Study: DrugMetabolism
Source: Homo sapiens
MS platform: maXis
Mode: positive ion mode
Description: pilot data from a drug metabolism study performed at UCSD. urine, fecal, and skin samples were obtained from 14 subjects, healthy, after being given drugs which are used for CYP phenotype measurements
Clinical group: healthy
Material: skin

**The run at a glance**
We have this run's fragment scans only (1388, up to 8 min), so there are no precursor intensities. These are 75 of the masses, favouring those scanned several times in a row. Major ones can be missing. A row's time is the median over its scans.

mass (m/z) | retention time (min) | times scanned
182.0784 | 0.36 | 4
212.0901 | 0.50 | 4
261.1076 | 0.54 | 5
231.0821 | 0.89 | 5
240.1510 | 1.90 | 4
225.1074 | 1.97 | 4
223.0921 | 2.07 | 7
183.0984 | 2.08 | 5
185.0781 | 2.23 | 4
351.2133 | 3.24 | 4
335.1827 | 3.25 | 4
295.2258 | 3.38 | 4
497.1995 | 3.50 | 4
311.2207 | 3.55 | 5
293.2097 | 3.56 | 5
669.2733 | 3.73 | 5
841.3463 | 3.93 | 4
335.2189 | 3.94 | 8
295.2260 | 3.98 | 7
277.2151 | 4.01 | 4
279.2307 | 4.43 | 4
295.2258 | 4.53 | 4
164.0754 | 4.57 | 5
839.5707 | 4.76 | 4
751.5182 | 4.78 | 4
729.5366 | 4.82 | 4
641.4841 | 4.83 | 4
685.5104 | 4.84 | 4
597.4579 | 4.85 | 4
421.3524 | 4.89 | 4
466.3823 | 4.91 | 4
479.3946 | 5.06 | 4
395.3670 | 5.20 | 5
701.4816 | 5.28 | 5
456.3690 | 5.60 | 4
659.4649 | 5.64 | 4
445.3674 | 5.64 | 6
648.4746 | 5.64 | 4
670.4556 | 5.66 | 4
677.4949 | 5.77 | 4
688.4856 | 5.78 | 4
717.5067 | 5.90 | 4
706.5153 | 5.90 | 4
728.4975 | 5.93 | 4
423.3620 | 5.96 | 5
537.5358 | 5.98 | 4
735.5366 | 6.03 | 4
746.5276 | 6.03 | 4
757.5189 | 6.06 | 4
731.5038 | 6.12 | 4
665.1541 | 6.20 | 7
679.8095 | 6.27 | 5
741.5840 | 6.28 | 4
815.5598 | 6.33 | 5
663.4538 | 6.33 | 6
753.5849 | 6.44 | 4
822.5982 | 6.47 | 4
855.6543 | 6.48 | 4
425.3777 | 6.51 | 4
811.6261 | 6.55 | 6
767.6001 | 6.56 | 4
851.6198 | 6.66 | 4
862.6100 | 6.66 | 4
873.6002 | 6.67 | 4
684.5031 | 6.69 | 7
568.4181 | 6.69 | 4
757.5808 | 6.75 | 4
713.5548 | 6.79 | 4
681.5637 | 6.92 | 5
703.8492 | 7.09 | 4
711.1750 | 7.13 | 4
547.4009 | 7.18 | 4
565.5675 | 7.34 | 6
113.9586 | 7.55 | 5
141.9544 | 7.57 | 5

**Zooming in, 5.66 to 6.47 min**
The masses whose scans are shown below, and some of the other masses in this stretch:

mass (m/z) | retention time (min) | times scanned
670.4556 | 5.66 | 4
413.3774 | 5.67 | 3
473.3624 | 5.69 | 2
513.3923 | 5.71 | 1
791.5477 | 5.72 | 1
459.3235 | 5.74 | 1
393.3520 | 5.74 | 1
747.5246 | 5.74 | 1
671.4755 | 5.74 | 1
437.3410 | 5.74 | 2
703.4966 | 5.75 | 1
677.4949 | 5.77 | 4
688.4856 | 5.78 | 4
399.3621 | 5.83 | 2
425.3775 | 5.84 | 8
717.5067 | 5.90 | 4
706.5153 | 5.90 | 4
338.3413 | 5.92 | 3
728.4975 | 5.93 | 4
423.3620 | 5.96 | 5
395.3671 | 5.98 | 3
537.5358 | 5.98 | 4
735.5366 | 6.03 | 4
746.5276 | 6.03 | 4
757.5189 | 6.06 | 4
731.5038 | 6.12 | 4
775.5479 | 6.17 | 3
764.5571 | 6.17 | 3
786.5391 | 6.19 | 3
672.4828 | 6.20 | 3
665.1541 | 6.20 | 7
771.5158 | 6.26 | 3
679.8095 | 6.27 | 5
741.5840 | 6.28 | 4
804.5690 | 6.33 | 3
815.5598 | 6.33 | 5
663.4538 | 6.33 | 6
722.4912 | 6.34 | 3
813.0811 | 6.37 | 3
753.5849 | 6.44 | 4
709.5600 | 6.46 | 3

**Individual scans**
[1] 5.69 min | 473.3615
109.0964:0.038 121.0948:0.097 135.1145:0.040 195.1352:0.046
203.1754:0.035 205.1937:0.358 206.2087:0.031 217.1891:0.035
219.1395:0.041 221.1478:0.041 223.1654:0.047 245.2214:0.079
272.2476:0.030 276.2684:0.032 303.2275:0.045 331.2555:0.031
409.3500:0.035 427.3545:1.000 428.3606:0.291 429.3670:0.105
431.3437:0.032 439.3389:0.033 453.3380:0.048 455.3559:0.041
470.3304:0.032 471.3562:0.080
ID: Likely formula C30H48O4 ([M+H]+, ion C30H49O4+).
Annotated peaks: m/z 429.3670 C29H49O2+ loss of CO2; m/z 427.3545 C29H47O2+ loss of CH2O2; m/z 303.2275 C20H31O2+; m/z 205.1937 C15H25+; m/z 195.1352 C12H19O2+

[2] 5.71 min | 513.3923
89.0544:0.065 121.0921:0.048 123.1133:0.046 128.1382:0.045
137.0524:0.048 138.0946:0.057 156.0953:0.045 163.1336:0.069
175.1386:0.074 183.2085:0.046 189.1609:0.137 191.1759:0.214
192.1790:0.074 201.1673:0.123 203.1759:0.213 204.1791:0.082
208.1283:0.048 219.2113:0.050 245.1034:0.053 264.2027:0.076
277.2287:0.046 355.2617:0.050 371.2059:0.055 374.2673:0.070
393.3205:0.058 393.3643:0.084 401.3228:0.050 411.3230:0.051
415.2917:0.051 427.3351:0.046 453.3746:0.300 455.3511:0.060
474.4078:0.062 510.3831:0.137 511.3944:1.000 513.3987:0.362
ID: Ion formula probably C33H53O4+. Much of the strong signal is not assigned to this ion.

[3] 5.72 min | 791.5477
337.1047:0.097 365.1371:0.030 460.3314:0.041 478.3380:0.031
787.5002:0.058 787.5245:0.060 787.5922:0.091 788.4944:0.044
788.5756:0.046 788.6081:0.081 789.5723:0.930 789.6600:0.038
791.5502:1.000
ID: Ion formula probably C44H81NaO8P+. This ion alone may not settle the call.

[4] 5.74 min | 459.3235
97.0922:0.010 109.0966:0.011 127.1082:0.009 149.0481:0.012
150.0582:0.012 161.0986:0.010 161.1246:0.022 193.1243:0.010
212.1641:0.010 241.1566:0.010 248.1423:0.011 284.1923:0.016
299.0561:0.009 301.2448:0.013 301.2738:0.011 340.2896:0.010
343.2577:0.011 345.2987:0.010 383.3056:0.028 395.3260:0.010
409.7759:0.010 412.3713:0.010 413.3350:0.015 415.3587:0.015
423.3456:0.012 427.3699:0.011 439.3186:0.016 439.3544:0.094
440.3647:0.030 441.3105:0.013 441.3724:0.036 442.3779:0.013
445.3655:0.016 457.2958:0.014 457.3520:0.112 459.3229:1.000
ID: Ion formula probably C30H44NaO2+. This ion alone may not settle the call.

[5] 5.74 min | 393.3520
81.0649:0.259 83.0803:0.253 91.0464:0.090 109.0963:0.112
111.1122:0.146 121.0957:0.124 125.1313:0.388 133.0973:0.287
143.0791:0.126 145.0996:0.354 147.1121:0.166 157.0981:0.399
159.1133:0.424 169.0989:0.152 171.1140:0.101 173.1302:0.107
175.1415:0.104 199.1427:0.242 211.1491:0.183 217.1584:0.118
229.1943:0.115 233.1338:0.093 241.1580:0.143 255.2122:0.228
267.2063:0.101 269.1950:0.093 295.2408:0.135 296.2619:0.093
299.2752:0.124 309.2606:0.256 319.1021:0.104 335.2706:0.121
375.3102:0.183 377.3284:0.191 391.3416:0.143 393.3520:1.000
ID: Composition C29H45+; not identified further. This scan alone may not settle the call. Much of the strong signal is not assigned to this ion.

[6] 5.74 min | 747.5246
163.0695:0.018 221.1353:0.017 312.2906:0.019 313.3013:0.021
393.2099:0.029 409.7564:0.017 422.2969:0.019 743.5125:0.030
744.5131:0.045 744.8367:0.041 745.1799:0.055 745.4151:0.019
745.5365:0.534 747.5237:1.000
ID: Ion formula probably C38H76NaO12+. This ion alone may not settle the call.

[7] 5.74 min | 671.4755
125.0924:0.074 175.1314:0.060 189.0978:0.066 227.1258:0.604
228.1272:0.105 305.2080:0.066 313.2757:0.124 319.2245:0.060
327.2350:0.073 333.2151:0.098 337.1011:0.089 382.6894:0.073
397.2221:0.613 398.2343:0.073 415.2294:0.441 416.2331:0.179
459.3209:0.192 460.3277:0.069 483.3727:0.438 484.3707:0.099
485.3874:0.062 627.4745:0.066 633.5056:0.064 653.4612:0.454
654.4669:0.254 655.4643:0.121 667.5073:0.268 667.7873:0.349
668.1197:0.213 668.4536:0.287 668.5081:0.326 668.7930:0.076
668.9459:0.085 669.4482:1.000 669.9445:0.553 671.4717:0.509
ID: Composition C37H67O10+; not identified further. This scan alone may not settle the call.

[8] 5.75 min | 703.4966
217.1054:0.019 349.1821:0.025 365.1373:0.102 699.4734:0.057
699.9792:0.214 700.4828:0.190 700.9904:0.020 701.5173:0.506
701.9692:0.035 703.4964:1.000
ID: Composition C36H72NaO11+; not identified further. This ion alone may not settle the call.

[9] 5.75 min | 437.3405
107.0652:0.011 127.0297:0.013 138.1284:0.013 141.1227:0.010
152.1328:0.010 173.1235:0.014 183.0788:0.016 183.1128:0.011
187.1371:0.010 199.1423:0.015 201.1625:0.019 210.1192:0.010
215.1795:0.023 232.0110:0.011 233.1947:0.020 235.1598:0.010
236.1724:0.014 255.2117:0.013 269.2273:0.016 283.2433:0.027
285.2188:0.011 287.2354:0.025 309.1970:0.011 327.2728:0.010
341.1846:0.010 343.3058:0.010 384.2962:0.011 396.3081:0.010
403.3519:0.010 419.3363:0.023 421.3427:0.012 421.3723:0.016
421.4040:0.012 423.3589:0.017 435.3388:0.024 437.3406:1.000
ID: Ion formula probably C30H45O2+. This scan alone may not settle the call.

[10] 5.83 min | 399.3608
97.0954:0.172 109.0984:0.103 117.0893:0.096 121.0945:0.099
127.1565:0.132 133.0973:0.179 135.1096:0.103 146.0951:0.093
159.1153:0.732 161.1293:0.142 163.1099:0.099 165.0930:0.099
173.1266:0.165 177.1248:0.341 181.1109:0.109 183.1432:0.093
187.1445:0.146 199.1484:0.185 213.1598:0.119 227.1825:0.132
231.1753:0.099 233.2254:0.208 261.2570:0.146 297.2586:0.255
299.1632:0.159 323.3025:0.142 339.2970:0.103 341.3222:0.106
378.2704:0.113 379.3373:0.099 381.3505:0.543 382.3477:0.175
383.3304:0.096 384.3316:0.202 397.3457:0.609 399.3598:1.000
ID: Composition C28H47O+; not identified further.

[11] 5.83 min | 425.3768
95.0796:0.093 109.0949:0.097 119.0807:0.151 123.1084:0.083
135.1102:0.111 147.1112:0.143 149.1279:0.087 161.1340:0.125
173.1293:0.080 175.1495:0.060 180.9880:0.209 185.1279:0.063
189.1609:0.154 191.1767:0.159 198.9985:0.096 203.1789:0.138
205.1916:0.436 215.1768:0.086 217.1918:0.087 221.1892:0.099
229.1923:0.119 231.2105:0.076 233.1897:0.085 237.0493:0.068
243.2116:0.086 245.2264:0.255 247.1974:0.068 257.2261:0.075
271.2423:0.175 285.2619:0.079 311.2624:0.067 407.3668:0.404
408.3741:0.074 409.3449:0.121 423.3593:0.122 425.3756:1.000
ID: Composition C30H49O+; not identified further.

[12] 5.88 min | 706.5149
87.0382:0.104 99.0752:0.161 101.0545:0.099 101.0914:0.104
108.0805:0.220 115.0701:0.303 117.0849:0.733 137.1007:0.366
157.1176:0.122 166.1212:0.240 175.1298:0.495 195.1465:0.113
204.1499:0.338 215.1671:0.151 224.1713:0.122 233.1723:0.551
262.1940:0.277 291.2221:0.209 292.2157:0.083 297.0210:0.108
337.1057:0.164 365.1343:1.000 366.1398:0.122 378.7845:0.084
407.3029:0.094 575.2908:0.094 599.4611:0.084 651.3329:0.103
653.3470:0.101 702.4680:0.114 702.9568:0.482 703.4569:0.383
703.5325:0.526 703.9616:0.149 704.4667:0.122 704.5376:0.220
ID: Ion formula probably C41H73NO6P+. This ion alone may not settle the call. Much of the strong signal is not assigned to this ion.

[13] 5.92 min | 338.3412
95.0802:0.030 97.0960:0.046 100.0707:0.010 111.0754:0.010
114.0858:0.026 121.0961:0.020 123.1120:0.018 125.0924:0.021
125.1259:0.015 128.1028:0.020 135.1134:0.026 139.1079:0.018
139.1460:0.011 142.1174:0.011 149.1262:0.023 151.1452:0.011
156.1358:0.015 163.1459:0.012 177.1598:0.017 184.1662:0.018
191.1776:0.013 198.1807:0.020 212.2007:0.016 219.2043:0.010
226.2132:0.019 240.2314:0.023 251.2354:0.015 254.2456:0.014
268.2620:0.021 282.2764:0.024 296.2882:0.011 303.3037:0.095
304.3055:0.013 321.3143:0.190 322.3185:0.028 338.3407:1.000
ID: Tentatively the lipid FA 22:1 amide (C22H43NO, [M+H]+). This scan alone may not settle the call.
Annotated peaks: m/z 338.3407 precursor; m/z 321.3143 C22H41O+ loss of NH3; m/z 303.3037 C22H39+ loss of H2O + NH3; m/z 282.2764 C18H36NO+ loss of C4H8; m/z 268.2620 C17H34NO+ loss of C5H10; m/z 254.2456 C16H32NO+ loss of C6H12; m/z 251.2354 C17H31O+ loss of C5H13N; m/z 240.2314 C15H30NO+ loss of C7H14; m/z 226.2132 C14H28NO+; m/z 212.2007 C13H26NO+; m/z 163.1459 C12H19+; m/z 139.1460 C10H19+

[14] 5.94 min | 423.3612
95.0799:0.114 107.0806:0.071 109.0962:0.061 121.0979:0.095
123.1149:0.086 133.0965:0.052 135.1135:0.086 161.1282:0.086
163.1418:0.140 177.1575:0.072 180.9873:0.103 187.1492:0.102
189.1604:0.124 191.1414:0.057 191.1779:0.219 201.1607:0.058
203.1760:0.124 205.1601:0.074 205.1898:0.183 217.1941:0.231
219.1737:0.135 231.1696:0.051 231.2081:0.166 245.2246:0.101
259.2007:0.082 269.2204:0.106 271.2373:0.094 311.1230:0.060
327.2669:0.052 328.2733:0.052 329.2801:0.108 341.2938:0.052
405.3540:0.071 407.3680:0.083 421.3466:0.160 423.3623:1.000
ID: Ion formula probably C30H47O+.

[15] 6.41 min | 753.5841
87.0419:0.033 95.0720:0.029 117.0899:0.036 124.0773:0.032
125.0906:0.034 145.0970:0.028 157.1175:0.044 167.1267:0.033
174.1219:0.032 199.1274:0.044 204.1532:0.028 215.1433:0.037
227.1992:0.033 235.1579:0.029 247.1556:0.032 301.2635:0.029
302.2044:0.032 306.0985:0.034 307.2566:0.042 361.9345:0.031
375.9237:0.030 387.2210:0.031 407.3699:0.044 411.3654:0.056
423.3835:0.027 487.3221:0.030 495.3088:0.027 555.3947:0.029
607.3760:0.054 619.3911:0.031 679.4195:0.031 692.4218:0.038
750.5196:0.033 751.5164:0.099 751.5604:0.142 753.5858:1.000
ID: Ion formula probably C40H82NO11+. What was isolated is the M+1 isotope of that ion.

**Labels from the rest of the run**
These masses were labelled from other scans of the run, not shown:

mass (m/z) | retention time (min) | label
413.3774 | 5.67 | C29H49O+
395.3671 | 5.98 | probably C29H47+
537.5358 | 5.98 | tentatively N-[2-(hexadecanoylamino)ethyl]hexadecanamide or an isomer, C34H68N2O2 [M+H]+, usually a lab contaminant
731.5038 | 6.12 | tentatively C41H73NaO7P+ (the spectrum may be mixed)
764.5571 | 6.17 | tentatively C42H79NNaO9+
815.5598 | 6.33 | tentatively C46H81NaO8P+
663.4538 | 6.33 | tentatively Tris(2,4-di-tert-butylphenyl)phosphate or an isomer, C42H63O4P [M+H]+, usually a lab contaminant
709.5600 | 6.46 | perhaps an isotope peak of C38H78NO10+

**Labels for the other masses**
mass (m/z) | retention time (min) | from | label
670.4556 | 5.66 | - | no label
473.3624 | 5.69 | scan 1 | probably C30H48O4 [M+H]+
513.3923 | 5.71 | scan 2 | tentatively C33H53O4+ (the spectrum may be mixed)
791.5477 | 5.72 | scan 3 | tentatively C44H81NaO8P+
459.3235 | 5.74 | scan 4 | tentatively C30H44NaO2+
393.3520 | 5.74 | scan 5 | probably C29H45+ (the spectrum may be mixed)
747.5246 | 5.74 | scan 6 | tentatively C38H76NaO12+
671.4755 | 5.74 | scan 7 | probably C37H67O10+
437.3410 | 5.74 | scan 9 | tentatively C30H45O2+
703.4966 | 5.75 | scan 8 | probably C36H72NaO11+
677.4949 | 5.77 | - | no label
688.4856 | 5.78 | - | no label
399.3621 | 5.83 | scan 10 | probably C28H47O+
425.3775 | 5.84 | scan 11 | probably C30H49O+
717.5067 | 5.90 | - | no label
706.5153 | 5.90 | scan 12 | tentatively C41H73NO6P+ (the spectrum may be mixed)
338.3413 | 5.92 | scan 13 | tentatively FA 22:1 amide, C22H43NO [M+H]+, usually a lab contaminant
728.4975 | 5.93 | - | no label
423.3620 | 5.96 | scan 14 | tentatively C30H47O+
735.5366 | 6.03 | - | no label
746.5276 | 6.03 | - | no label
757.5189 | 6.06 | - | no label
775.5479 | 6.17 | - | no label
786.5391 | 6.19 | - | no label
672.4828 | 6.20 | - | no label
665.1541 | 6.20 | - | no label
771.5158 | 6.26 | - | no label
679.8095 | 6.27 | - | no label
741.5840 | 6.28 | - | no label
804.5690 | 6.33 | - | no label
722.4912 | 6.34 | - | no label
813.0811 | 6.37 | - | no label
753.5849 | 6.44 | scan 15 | perhaps an isotope peak of C40H82NO11+